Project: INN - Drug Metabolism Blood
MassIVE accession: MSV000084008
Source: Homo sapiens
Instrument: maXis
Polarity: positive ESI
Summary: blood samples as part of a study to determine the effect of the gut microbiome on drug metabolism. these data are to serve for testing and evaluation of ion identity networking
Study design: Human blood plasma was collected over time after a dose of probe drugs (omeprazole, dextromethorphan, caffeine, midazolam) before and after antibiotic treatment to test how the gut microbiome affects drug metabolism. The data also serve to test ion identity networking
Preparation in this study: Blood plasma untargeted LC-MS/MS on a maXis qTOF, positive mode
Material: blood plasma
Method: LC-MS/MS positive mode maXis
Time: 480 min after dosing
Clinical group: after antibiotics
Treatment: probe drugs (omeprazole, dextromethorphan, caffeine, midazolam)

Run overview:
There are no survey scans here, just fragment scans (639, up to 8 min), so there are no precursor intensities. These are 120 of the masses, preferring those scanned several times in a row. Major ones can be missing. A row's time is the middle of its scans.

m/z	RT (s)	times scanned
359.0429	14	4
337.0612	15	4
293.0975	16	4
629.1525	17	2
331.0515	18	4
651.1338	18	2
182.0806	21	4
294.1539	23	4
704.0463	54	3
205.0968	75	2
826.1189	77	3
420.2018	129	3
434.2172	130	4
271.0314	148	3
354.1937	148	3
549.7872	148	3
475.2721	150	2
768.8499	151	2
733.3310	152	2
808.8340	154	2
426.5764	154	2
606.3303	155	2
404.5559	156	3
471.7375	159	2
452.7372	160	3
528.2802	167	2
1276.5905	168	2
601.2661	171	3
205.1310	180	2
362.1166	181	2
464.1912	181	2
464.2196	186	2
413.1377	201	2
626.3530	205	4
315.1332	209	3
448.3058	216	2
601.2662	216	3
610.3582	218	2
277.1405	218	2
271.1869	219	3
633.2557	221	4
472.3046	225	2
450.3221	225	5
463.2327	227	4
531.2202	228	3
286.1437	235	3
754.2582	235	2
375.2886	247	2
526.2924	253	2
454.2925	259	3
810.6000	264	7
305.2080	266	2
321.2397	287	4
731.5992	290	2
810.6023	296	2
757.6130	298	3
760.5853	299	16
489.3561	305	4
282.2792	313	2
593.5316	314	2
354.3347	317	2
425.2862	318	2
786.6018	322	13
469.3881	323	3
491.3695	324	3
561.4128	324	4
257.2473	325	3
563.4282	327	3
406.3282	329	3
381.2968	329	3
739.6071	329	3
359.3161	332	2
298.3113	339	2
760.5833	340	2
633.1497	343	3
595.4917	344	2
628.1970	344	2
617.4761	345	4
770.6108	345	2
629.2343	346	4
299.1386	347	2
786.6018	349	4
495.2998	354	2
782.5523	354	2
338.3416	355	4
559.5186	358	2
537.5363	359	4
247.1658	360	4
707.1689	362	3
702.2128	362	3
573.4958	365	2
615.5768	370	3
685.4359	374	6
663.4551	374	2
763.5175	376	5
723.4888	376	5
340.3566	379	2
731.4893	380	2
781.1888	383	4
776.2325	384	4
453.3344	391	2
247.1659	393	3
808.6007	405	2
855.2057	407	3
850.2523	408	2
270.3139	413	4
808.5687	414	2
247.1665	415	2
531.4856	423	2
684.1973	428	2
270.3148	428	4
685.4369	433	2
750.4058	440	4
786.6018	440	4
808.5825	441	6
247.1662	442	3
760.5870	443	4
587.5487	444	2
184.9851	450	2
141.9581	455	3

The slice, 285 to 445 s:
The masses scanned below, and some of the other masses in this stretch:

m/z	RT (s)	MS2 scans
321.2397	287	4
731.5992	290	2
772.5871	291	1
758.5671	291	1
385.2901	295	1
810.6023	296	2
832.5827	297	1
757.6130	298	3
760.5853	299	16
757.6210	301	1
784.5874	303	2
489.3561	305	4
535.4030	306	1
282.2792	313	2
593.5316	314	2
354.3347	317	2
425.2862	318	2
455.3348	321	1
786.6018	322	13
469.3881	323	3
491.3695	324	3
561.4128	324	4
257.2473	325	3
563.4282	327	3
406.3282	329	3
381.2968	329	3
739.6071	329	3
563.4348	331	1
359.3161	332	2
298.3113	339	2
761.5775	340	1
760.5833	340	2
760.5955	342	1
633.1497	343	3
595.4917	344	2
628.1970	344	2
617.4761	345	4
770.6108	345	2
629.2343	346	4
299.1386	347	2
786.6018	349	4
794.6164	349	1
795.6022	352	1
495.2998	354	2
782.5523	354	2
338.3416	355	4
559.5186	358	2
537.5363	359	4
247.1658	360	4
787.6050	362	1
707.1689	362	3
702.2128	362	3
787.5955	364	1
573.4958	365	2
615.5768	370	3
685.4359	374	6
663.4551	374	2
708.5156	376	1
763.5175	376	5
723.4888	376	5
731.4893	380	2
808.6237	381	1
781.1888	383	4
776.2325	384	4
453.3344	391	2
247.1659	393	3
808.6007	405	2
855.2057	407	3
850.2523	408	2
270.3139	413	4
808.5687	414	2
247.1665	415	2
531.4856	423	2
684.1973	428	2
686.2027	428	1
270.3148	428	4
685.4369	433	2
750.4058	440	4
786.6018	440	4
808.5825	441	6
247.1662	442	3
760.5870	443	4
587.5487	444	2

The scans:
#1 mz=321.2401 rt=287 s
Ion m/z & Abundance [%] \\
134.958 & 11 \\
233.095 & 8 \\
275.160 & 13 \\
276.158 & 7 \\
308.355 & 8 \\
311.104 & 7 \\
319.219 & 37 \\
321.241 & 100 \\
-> Best ion formula, uncertain: C20H33O3+. A better scan would help confirm this.

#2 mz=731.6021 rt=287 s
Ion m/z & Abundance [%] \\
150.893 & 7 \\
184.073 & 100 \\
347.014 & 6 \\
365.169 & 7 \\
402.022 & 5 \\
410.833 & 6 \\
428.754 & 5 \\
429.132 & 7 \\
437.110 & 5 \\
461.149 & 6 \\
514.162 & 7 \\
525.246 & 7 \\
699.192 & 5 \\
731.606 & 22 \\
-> Best ion formula, uncertain: C41H84N2O6P+.
Annotated peaks:
  184.073: C5H15NO4P+
  731.606: C41H84N2O6P+ precursor

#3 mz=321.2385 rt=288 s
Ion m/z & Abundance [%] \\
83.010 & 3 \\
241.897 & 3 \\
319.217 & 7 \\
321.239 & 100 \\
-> Ion formula C18H34NaO3+; adduct and structure open. Another ion of the same compound would help confirm this.

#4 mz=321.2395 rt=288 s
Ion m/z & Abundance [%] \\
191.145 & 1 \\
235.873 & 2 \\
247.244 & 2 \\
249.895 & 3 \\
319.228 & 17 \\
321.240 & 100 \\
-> Best ion formula, uncertain: C20H33O3+. A better scan would help confirm this.

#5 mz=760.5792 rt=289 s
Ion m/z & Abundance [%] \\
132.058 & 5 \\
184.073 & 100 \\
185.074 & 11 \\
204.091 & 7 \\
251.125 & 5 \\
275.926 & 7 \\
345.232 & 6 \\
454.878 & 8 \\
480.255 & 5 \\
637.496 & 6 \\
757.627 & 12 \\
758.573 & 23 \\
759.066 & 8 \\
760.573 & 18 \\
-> A weak lead: PC 34:2, C42H80NO8P, [M+H]+. What was isolated is the M+2 isotope of that ion.

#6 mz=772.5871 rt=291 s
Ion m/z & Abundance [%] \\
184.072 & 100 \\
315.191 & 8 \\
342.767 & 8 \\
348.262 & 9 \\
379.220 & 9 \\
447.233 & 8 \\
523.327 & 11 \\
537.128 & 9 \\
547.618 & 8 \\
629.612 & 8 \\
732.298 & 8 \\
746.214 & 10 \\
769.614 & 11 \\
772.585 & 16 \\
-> Best ion formula, uncertain: C43H83NO8P+. Class: Glycerophospholipids.
Annotated peaks:
  184.072: C5H15NO4P+
  315.191: C13H32O6P+
  547.618: C39H79+
  629.612: C39H81O5+
  772.585: C43H83NO8P+ precursor

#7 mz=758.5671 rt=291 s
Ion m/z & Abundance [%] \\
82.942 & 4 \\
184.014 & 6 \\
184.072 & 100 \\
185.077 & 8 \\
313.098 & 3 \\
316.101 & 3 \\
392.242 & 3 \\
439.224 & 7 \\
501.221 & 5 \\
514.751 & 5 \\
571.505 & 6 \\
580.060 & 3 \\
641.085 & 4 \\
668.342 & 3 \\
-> PC 34:2, C42H80NO8P, [M+H]+; phosphatidylcholine by its class-specific fragments.
Annotated peaks:
  184.072: C5H15NO4P+
  571.505: C38H67O3+

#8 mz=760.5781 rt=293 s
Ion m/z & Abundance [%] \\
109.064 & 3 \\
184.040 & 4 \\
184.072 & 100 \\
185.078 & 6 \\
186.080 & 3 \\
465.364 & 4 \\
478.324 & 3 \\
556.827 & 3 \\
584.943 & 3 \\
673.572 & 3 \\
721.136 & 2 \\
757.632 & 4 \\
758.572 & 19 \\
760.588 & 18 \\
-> Likely formula C42H82NO8P ([M+H]+, ion C42H83NO8P+). Class: Glycerophospholipids. A better scan would help confirm this.
Annotated peaks:
  184.040: C11H6NO2+
  184.072: C5H15NO4P+
  760.588: C42H83NO8P+ precursor

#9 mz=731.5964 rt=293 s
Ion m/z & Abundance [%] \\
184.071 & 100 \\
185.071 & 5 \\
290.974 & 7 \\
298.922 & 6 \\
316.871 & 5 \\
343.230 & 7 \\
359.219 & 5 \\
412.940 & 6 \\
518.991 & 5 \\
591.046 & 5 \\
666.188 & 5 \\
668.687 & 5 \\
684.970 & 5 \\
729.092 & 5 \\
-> A weak lead: SM 36:2;O2, C41H81N2O6P, [M+H]+. What was isolated is the M+2 isotope of that ion.

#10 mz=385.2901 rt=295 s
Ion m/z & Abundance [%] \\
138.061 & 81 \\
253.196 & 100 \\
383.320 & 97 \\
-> Best ion formula, uncertain: C22H41O5+. Another ion of the same compound would help confirm this.

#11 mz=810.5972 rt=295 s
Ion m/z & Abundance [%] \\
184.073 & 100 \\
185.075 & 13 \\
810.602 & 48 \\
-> PC 38:4, C46H84NO8P, [M+H]+; phosphatidylcholine by its class-specific fragments.
Annotated peaks:
  184.073: C5H15NO4P+
  810.602: C46H85NO8P+ precursor

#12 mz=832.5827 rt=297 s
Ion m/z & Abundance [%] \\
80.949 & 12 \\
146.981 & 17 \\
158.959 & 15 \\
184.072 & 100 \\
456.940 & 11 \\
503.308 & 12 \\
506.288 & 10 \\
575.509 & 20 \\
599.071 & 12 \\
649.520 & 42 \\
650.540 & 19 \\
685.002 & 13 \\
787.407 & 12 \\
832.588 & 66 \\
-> Appears at about the same time as scan 11, and together they fit one molecule, C46H84NO8P, as [M+H]+ there and [M+Na]+ here. So this ion is probably C46H84NNaO8P+.
Annotated peaks:
  146.981: C2H5NaO4P+
  575.509: C37H67O4+
  832.588: C46H84NNaO8P+ precursor

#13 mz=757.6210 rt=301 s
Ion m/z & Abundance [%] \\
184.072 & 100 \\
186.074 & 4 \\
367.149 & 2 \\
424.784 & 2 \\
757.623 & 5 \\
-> Lipid: SM 38:2;O2 (C43H85N2O6P, [M+H]+). Only the total of carbons and double bonds is known.
Annotated peaks:
  184.072: C5H15NO4P+
  757.623: C43H86N2O6P+ precursor

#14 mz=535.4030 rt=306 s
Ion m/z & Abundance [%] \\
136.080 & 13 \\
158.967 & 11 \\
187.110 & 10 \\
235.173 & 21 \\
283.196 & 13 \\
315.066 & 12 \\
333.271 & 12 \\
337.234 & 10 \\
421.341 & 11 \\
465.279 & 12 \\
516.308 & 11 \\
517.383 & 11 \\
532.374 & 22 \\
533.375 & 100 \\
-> Best ion formula, uncertain: C32H55O6+. A better scan would help confirm this. Some main peaks are unassigned, so the spectrum may be mixed.

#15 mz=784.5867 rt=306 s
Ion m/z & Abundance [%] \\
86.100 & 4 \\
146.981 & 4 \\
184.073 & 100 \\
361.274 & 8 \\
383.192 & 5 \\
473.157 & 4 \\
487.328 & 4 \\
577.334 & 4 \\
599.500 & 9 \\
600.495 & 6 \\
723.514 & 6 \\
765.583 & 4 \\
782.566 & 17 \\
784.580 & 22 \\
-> Likely the lipid PC 36:3 (C44H82NO8P, [M+H]+).
Annotated peaks:
  184.073: C5H15NO4P+
  361.274: C23H37O3+
  599.500: C39H67O4+
  600.495: C38H66NO4+
  784.580: C44H83NO8P+ precursor

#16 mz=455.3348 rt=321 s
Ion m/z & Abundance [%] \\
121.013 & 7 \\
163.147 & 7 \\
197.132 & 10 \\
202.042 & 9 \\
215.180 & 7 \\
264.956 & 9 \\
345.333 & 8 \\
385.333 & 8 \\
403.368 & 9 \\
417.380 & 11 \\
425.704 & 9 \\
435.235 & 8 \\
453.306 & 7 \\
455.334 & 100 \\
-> Best ion formula, uncertain: C24H48NaO6+. Another ion of the same compound would help confirm this.

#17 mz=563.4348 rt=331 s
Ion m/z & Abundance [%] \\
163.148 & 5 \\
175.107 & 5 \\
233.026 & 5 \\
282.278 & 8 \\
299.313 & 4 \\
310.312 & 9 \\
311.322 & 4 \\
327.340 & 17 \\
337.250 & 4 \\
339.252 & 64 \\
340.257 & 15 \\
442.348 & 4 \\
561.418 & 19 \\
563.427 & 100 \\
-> Best ion formula, uncertain: C32H60NaO6+. A better scan would help confirm this.

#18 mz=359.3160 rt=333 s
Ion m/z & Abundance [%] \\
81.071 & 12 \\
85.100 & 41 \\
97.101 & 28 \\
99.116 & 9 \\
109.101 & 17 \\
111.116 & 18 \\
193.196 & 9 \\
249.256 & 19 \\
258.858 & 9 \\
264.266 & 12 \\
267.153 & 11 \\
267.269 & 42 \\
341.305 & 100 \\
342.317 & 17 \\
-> Likely the lipid MG 18:0 (C21H42O4, [M+H]+).
Annotated peaks:
  81.071: C6H9+
  85.100: C6H13+
  97.101: C7H13+
  99.116: C7H15+
  109.101: C8H13+
  111.116: C8H15+
  193.196: C14H25+
  249.256: C18H33+
  267.269: C18H35O+ loss of C3H8O3
  341.305: C21H41O3+ loss of H2O

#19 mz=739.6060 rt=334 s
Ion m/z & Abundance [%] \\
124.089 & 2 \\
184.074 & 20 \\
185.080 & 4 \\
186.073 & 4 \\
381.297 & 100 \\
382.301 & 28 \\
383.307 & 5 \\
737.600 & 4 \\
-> Comes out with scan 18, and together they fit one molecule, C21H42O4, as [M+H]+ there and [2M+Na]+ here. That would make the ion C42H84NaO8+.

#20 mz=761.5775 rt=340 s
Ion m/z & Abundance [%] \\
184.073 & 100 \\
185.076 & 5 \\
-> Best ion formula, uncertain: C41H82N2O8P+.
Annotated peaks:
  184.073: C5H15NO4P+

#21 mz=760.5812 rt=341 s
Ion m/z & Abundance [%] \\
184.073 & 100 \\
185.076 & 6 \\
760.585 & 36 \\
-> Likely formula C42H82NO8P ([M+H]+, ion C42H83NO8P+). Class: Glycerophospholipids.
Annotated peaks:
  184.073: C5H15NO4P+
  760.585: C42H83NO8P+ precursor

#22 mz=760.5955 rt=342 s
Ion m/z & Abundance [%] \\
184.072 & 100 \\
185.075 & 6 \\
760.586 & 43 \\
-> Likely formula C42H82NO8P ([M+H]+, ion C42H83NO8P+). Class: Glycerophospholipids. A better scan would help confirm this.
Annotated peaks:
  184.072: C5H15NO4P+
  760.586: C42H83NO8P+ precursor

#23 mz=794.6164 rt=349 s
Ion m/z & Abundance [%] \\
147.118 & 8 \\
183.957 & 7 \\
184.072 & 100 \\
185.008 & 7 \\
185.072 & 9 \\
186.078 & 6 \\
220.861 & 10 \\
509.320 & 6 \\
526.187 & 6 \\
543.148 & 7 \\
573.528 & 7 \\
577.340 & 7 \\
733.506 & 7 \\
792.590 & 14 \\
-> Likely formula C46H84NO7P ([M+H]+, ion C46H85NO7P+). A better scan would help confirm this.
Annotated peaks:
  147.118: C11H15+
  184.072: C5H15NO4P+
  573.528: C38H69O3+

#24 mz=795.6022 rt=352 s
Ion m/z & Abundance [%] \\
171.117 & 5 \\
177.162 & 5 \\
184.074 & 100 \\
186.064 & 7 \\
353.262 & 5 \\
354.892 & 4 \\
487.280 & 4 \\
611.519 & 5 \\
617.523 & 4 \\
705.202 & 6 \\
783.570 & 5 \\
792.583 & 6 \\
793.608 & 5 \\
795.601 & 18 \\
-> A weak lead: SM 40:5;O3, C45H83N2O7P, [M+H]+.
Annotated peaks:
  171.117: C13H15+
  487.280: C25H44O7P+
  795.601: C45H84N2O7P+ precursor

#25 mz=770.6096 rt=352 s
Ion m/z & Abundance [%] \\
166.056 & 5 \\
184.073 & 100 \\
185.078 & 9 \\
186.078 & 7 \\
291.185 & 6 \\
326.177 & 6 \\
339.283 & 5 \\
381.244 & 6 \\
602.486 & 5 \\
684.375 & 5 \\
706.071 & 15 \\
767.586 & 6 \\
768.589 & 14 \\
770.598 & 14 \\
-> ether phosphatidylcholine; PC O-36:3; C44H84NO7P; [M+H]+.
Annotated peaks:
  184.073: C5H15NO4P+
  326.177: C20H24NO3+
  602.486: C34H69NO5P+
  770.598: C44H85NO7P+ precursor

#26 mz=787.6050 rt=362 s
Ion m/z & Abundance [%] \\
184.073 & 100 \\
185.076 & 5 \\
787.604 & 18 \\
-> Likely formula C43H80NO8P ([M+NH4]+, ion C43H84N2O8P+). A better scan would help confirm this.
Annotated peaks:
  184.073: C5H15NO4P+
  787.604: C43H84N2O8P+ precursor

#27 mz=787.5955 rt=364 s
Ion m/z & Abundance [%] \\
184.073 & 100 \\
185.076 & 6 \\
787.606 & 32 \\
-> Likely formula C43H80NO8P ([M+NH4]+, ion C43H84N2O8P+). A better scan would help confirm this.
Annotated peaks:
  184.073: C5H15NO4P+

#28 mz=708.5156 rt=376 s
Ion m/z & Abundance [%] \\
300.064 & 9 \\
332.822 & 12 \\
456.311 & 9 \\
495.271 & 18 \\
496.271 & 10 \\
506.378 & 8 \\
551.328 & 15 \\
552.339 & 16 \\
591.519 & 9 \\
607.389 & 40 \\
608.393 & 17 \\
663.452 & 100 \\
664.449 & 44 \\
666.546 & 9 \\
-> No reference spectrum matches. Ranked ion formulas (unconfirmed): C37H75NO9P+ 0.15. Neutral losses: C2H7N to 663.452.

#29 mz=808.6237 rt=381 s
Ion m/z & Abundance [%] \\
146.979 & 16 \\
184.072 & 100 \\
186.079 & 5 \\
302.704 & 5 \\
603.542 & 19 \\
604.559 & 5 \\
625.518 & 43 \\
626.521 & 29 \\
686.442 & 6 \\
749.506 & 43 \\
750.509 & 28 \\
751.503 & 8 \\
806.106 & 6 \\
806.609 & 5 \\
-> Best ion formula, uncertain: C47H87NO7P+.
Annotated peaks:
  184.072: C5H15NO4P+

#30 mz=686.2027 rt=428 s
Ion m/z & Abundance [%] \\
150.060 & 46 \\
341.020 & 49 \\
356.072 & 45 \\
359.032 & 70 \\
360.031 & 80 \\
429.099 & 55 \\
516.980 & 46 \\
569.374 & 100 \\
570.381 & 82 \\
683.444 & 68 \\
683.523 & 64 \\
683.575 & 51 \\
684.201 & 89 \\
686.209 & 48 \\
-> Reads as siloxane background ion. A better scan would help confirm this.

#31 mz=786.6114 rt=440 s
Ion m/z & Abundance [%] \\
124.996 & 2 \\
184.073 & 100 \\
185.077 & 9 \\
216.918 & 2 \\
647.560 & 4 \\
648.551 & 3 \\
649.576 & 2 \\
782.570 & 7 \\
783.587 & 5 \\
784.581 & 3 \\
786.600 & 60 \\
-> Best ion formula, uncertain: C44H85NO8P+. A better scan would help confirm this.
Annotated peaks:
  184.073: C5H15NO4P+
  786.600: C44H85NO8P+ precursor

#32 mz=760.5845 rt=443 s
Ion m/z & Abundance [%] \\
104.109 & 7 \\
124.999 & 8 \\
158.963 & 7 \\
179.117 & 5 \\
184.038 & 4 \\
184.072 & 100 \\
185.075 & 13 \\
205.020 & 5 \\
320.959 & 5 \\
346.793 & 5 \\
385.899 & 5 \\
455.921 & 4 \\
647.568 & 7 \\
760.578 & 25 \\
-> Lipid: PC 34:1 (C42H82NO8P, [M+H]+).
Annotated peaks:
  104.109: C5H14NO+
  124.999: C2H6O4P+
  184.072: C5H15NO4P+
  760.578: C42H83NO8P+ precursor

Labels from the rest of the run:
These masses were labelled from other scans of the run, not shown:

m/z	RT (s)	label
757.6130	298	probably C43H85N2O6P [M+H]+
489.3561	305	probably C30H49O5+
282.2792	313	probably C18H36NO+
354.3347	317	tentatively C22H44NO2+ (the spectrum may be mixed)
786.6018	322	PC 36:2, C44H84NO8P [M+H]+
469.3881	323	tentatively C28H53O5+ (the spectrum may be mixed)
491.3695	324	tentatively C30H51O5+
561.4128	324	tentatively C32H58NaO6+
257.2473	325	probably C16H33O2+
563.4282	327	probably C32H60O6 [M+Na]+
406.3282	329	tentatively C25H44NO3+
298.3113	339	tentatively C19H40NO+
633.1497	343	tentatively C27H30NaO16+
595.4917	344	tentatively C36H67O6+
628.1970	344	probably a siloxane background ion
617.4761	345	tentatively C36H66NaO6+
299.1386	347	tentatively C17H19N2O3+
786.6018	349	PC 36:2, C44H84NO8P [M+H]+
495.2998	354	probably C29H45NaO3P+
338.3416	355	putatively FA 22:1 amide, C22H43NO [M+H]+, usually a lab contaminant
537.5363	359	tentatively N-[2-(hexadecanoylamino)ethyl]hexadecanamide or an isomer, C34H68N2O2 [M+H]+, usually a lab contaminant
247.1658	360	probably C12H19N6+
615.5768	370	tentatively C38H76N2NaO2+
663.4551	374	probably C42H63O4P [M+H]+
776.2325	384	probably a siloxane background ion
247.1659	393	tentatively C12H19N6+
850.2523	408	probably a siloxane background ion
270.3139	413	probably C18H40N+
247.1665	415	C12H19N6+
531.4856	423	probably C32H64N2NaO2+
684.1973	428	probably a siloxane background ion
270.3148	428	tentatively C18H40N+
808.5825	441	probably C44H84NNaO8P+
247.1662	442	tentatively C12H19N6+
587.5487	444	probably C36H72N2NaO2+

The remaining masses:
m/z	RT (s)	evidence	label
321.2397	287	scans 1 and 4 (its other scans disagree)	tentatively C20H33O3+
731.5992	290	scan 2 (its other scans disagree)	tentatively C41H84N2O6P+
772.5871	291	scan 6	tentatively C43H83NO8P+
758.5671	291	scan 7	PC 34:2, C42H80NO8P [M+H]+
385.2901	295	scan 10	tentatively C22H41O5+, in a PEG-type series, so probably a contaminant
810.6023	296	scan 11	PC 38:4, C46H84NO8P [M+H]+
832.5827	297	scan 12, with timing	probably [M+Na]+ of the molecule that gives 810.6023 (PC 38:4)
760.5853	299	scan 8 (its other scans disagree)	probably C42H82NO8P [M+H]+
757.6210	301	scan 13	SM 38:2;O2, C43H85N2O6P [M+H]+
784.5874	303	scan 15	likely PC 36:3, C44H82NO8P [M+H]+
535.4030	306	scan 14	tentatively C32H55O6+ (the spectrum may be mixed)
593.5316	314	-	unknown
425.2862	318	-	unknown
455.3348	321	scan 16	tentatively C24H48NaO6+
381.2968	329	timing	probably [M+Na]+ of the molecule that gives 359.3161 (likely MG 18:0)
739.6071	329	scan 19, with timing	probably [2M+Na]+ of the molecule that gives 359.3161 (likely MG 18:0)
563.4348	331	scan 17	tentatively C32H60NaO6+
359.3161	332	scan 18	likely MG 18:0, C21H42O4 [M+H]+
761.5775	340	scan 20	tentatively C41H82N2O8P+
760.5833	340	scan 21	probably C42H82NO8P [M+H]+
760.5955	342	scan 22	probably C42H82NO8P [M+H]+
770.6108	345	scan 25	PC O-36:3, C44H84NO7P [M+H]+
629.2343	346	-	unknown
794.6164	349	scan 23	probably C46H84NO7P [M+H]+
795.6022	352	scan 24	tentatively SM 40:5;O3, C45H83N2O7P [M+H]+
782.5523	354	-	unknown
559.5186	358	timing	probably [M+Na]+ of the molecule that gives 537.5363 (tentatively N-[2-(hexadecanoylamino)ethyl]hexadecanamide or an isomer), usually a lab contaminant
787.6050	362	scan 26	probably C43H80NO8P [M+NH4]+
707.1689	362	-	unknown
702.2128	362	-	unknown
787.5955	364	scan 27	probably C43H80NO8P [M+NH4]+
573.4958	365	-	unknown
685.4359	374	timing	probably [M+Na]+ of the molecule that gives 663.4551 (C42H63O4P)
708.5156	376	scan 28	unknown
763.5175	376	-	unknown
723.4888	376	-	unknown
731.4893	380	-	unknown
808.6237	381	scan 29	tentatively C47H87NO7P+
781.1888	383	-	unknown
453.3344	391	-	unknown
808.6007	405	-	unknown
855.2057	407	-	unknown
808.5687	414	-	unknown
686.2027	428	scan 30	probably a siloxane background ion
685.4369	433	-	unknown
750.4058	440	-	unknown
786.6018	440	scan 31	tentatively C44H85NO8P+
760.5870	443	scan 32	PC 34:1, C42H82NO8P [M+H]+

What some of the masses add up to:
- At 296 s, 2 masses probably come from one molecule, PC 38:4 (C46H84NO8P): 810.6023 [M+H]+ and 832.5827 [M+Na]+.
- At 332 s, 3 masses probably come from one molecule, likely MG 18:0 (C21H42O4): 359.3161 [M+H]+, 381.2968 [M+Na]+ and 739.6071 [2M+Na]+.
- At 359 s, 2 masses probably come from one molecule, tentatively N-[2-(hexadecanoylamino)ethyl]hexadecanamide or an isomer (C34H68N2O2), usually a lab contaminant: 537.5363 [M+H]+ and 559.5186 [M+Na]+.
- At 374 s, 2 masses probably come from one molecule, C42H63O4P: 663.4551 [M+H]+ and 685.4359 [M+Na]+.